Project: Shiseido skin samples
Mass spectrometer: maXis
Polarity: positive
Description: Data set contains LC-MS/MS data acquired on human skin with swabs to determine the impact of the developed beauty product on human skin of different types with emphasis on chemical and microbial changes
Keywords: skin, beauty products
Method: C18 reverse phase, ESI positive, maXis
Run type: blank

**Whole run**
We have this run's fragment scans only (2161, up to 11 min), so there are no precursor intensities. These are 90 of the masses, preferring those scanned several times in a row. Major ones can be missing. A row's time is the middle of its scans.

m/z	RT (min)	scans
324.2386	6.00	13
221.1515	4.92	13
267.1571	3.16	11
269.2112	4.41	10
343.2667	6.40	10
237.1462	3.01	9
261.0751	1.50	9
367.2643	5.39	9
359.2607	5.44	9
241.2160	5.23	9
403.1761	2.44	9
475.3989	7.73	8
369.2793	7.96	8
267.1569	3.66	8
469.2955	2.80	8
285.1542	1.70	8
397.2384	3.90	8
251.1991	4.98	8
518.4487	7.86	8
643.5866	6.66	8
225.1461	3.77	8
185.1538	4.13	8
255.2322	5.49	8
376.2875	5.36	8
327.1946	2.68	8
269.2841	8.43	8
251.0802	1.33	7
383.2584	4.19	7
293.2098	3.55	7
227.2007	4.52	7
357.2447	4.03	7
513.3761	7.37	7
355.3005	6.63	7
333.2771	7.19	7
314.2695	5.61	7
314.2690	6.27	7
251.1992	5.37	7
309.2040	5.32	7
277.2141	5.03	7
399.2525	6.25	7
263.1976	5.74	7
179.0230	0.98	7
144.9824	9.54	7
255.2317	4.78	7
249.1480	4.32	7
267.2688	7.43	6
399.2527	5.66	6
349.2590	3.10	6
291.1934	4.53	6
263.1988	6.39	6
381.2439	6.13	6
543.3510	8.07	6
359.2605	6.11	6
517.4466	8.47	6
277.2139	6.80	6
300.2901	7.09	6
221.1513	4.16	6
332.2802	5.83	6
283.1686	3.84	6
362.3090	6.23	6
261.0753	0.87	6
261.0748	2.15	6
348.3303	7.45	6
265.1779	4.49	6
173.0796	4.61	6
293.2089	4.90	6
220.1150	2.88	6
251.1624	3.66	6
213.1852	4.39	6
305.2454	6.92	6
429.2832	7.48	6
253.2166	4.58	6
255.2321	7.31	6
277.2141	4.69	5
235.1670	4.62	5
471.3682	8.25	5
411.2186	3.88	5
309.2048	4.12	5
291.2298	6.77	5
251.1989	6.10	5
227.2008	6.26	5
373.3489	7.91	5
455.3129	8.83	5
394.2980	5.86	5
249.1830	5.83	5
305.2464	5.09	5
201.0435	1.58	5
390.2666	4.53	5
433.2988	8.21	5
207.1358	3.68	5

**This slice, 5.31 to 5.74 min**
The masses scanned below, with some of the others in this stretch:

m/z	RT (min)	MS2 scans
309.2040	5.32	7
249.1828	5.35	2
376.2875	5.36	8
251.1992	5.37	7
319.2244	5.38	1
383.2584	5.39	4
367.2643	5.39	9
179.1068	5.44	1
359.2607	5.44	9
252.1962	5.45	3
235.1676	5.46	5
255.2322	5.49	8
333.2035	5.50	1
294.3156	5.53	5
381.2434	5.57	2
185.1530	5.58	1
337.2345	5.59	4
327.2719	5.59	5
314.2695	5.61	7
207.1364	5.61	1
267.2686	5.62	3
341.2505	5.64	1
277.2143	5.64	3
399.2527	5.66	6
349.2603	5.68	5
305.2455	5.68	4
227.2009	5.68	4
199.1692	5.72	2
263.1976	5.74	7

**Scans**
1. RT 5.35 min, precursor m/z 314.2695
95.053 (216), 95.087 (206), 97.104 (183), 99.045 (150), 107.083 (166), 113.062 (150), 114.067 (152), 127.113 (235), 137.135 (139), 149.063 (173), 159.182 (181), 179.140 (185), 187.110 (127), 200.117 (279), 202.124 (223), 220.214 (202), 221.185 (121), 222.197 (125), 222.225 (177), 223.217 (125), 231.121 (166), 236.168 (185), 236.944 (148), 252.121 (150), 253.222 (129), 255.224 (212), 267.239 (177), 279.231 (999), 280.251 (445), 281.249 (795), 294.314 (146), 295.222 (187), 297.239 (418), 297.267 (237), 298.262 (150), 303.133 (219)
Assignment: Tentative composition C18H36NO3+. Much of the strong signal is not assigned to this ion.

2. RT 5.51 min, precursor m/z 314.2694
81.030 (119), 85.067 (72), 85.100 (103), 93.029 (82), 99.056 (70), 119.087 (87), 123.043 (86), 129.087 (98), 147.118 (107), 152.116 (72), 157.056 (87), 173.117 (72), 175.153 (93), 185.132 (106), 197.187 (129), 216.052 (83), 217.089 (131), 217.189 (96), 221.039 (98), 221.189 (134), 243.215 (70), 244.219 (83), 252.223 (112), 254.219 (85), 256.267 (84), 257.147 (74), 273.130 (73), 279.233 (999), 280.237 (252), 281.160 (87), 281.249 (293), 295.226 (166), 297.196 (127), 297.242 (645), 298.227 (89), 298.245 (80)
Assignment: Tentative composition C18H36NO3+.
Possible structures for C18H32O3 [M+NH4]+ (probability): 0.13 3-oxo-2-pentyl-cyclopentaneoctanoic acid, CCCCCC1C(=O)CCC1CCCCCCCC(=O)O; 0.04 Rhizobialide, CCCCCCC(=O)CCCCCCCC1CCC(=O)O1; 0.83 not listed
Annotated peaks: 85.067 C5H9O+; 85.100 C6H13+; 119.087 C9H11+; 123.043 C7H7O2+; 147.118 C11H15+; 173.117 C9H17O3+; 221.189 C15H25O+; 279.233 C18H31O2+ (loss of H2O + NH3); 297.242 C18H33O3+ (loss of NH3)

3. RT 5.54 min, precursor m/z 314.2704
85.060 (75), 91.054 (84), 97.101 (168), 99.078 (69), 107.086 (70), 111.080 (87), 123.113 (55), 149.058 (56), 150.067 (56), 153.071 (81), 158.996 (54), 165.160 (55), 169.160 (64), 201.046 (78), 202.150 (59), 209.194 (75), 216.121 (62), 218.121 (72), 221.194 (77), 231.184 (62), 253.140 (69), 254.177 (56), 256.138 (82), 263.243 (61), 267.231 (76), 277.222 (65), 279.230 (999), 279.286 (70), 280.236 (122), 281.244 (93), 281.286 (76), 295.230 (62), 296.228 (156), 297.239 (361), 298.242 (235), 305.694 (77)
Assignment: Tentative composition C18H36NO3+.
Annotated peaks: 91.054 C7H7+; 97.101 C7H13+; 107.086 C8H11+; 111.080 C7H11O+; 169.160 C11H21O+; 267.231 C17H31O2+ (loss of CH5NO); 279.230 C18H31O2+ (loss of H2O + NH3); 298.242 C17H32NO3+ (loss of CH4)

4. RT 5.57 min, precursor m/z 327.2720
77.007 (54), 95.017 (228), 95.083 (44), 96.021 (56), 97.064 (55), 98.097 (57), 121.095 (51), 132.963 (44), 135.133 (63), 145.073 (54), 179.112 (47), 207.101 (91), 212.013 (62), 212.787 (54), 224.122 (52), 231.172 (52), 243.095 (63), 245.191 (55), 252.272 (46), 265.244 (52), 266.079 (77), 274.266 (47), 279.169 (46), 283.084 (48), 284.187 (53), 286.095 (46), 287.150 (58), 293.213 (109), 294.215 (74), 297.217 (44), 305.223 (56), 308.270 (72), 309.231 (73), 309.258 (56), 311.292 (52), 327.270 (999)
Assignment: Tentative composition C23H35O+. Possibly formed in the source.

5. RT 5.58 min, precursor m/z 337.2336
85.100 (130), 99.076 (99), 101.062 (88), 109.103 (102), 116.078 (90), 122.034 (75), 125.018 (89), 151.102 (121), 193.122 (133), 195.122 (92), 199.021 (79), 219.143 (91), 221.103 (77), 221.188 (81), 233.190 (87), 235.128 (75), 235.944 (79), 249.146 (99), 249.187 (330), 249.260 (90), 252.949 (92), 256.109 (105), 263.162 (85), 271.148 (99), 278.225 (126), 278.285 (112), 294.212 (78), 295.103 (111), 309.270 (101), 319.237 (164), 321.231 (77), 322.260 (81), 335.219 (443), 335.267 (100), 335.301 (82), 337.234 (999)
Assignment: Fragments with one fitting formula: 109.103 C8H13+, 101.062 C5H9O2+, 85.100 C6H13+. Formula: undetermined. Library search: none.

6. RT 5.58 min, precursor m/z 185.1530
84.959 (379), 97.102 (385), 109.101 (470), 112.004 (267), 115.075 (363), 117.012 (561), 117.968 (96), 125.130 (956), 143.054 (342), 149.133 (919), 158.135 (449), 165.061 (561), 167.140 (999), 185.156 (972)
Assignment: Likely formula C11H20O2 ([M+H]+, ion C11H21O2+).

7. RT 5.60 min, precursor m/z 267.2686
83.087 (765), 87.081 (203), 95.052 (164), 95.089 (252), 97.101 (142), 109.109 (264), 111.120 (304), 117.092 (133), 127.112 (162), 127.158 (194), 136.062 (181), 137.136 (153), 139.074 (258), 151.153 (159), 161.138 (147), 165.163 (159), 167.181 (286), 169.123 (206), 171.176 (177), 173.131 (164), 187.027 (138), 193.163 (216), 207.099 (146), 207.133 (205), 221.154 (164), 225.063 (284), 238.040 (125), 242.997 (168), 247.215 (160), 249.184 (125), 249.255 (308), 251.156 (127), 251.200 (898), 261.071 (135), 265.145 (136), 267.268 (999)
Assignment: Tentative composition C18H35O+. Much of the strong signal is not assigned to this ion.

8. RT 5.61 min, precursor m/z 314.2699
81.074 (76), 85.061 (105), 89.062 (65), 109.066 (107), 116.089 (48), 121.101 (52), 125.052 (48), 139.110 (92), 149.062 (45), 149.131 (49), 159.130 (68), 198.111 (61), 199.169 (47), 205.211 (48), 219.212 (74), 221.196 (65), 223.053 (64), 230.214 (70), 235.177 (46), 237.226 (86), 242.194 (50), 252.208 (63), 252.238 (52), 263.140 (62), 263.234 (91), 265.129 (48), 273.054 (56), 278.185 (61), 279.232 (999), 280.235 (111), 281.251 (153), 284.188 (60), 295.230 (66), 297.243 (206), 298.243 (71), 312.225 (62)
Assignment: Tentative composition C18H36NO3+.
Annotated peaks: 109.066 C7H9O+; 121.101 C9H13+; 139.110 C9H15O+; 199.169 C12H23O2+; 219.212 C16H27+; 230.214 C13H28NO2+ (loss of C5H8O); 279.232 C18H31O2+ (loss of H2O + NH3); 297.243 C18H33O3+ (loss of NH3)

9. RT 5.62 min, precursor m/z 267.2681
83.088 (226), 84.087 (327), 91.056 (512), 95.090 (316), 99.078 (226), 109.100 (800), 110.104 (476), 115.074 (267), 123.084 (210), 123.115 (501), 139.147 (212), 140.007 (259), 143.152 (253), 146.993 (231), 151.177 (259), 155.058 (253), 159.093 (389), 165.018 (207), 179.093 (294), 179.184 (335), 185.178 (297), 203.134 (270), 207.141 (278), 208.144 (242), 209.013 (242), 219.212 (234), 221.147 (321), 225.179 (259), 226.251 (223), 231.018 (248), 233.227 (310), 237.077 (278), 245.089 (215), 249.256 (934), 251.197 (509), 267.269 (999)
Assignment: Tentative composition C18H35O+. Much of the strong signal is not assigned to this ion.

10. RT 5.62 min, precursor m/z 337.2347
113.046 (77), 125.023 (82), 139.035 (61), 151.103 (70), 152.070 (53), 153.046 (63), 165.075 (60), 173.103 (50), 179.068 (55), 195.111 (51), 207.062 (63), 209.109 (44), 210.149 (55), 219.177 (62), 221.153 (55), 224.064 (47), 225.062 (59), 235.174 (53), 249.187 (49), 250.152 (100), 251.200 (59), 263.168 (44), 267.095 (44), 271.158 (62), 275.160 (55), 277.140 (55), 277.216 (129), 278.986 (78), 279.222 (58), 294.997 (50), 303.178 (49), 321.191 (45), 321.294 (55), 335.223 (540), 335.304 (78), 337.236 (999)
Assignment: Tentative composition C20H33O4+. This scan alone may not settle the call.

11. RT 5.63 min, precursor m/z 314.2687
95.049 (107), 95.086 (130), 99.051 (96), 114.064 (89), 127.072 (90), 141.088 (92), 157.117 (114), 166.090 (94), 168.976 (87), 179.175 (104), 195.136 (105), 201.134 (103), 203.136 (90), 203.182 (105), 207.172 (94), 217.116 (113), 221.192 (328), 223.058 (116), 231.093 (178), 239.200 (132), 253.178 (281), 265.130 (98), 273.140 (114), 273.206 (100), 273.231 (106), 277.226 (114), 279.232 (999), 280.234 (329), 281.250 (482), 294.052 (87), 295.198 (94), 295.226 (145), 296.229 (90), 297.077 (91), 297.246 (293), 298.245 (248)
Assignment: Tentative composition C18H36NO3+.

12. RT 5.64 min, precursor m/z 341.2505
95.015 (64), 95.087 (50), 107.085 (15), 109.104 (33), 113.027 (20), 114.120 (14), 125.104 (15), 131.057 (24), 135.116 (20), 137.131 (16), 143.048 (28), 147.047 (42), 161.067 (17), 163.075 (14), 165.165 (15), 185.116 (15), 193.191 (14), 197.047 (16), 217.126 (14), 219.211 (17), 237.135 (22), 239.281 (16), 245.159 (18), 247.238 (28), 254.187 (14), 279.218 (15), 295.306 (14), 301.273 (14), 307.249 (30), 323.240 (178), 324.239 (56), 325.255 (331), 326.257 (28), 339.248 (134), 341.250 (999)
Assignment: Losses from the precursor: H2O to 323.240. Fragments with one fitting formula: 95.087 C7H11+. Formula: undetermined. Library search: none.

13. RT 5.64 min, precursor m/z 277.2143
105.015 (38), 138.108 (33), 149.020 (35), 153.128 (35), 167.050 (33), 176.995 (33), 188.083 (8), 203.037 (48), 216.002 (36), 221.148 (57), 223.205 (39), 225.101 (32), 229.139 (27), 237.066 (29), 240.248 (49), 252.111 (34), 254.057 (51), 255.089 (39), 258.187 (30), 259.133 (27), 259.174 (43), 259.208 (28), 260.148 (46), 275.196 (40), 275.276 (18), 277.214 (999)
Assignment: Tentative composition C16H30NaO2+. This ion alone may not settle the call.

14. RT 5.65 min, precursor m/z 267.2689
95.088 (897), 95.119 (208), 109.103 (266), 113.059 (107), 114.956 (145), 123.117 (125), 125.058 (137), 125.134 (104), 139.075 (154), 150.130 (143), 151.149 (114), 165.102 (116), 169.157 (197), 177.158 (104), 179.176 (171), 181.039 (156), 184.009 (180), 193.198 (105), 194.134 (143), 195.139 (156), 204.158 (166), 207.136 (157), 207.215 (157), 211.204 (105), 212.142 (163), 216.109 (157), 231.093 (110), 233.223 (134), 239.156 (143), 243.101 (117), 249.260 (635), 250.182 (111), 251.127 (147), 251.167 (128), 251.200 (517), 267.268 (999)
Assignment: Tentative composition C18H35O+. Much of the strong signal is not assigned to this ion.

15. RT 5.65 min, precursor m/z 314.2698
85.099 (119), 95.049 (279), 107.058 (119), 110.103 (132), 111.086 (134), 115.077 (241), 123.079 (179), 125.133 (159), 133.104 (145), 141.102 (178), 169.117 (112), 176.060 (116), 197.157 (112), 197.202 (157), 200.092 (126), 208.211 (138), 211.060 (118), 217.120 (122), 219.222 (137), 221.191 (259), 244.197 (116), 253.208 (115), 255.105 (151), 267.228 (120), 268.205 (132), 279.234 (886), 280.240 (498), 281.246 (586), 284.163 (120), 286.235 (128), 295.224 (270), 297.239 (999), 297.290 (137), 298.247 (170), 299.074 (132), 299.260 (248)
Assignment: Tentative composition C18H36NO3+.

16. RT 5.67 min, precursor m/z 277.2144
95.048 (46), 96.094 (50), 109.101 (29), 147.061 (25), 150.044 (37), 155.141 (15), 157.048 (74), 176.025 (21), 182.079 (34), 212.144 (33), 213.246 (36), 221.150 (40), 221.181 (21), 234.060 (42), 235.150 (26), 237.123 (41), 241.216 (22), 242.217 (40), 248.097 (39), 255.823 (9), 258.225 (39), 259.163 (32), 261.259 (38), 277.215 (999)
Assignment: Tentative composition C16H30NaO2+. This ion alone may not settle the call.

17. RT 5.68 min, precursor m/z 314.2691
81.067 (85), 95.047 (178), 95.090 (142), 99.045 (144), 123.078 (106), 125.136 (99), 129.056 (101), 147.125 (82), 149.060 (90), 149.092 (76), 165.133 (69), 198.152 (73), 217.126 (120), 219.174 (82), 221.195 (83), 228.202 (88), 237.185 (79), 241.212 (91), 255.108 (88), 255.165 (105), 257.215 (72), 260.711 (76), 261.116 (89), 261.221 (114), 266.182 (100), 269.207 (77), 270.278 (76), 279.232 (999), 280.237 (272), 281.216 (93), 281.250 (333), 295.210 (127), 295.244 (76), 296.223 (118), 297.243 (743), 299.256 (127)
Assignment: Ion formula C18H36NO3+; adduct and structure open.
Annotated peaks: 99.045 C5H7O2+; 129.056 C6H9O3+; 219.174 C15H23O+; 237.185 C15H25O2+; 261.221 C18H29O+ (loss of 2 H2O + NH3); 270.278 C17H36NO+ (loss of CO2); 279.232 C18H31O2+ (loss of H2O + NH3); 297.243 C18H33O3+ (loss of NH3)

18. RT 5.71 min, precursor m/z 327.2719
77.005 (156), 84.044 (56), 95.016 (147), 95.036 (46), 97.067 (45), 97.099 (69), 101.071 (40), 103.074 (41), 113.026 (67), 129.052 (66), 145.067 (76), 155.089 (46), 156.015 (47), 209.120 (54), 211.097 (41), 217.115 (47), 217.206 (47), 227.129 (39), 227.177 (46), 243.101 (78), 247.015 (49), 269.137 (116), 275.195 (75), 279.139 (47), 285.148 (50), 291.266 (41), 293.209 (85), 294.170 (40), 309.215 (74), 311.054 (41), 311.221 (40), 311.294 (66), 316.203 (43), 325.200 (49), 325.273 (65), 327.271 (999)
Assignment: Fragments with one fitting formula: 101.071 C4H9N2O+, 97.067 C6H9O+. Formula: undetermined. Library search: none.

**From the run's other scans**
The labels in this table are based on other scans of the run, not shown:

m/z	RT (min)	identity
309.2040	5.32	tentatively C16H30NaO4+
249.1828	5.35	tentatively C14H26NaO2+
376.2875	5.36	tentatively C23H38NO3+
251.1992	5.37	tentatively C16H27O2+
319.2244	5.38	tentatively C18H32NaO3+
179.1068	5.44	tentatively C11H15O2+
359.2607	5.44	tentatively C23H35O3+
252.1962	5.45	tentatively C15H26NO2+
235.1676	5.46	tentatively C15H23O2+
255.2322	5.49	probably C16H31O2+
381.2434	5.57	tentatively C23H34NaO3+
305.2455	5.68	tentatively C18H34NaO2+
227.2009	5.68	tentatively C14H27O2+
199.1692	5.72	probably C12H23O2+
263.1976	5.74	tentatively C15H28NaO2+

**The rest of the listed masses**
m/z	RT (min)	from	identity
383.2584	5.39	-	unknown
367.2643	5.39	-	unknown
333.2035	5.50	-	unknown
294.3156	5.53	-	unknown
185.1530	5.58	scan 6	probably C11H20O2 [M+H]+
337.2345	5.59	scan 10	tentatively C20H33O4+
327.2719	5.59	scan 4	tentatively C23H35O+
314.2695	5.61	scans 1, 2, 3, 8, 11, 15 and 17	tentatively C18H36NO3+ (the spectrum may be mixed)
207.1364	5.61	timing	probably [M+Na]+ of the molecule that gives 185.1530 (C11H20O2)
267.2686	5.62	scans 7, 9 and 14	tentatively C18H35O+ (the spectrum may be mixed)
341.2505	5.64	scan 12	unknown
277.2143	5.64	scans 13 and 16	tentatively C16H30NaO2+
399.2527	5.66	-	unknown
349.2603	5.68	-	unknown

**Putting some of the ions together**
- At 5.58 min, 2 masses probably come from one molecule, C11H20O2: 185.1530 [M+H]+ and 207.1364 [M+Na]+.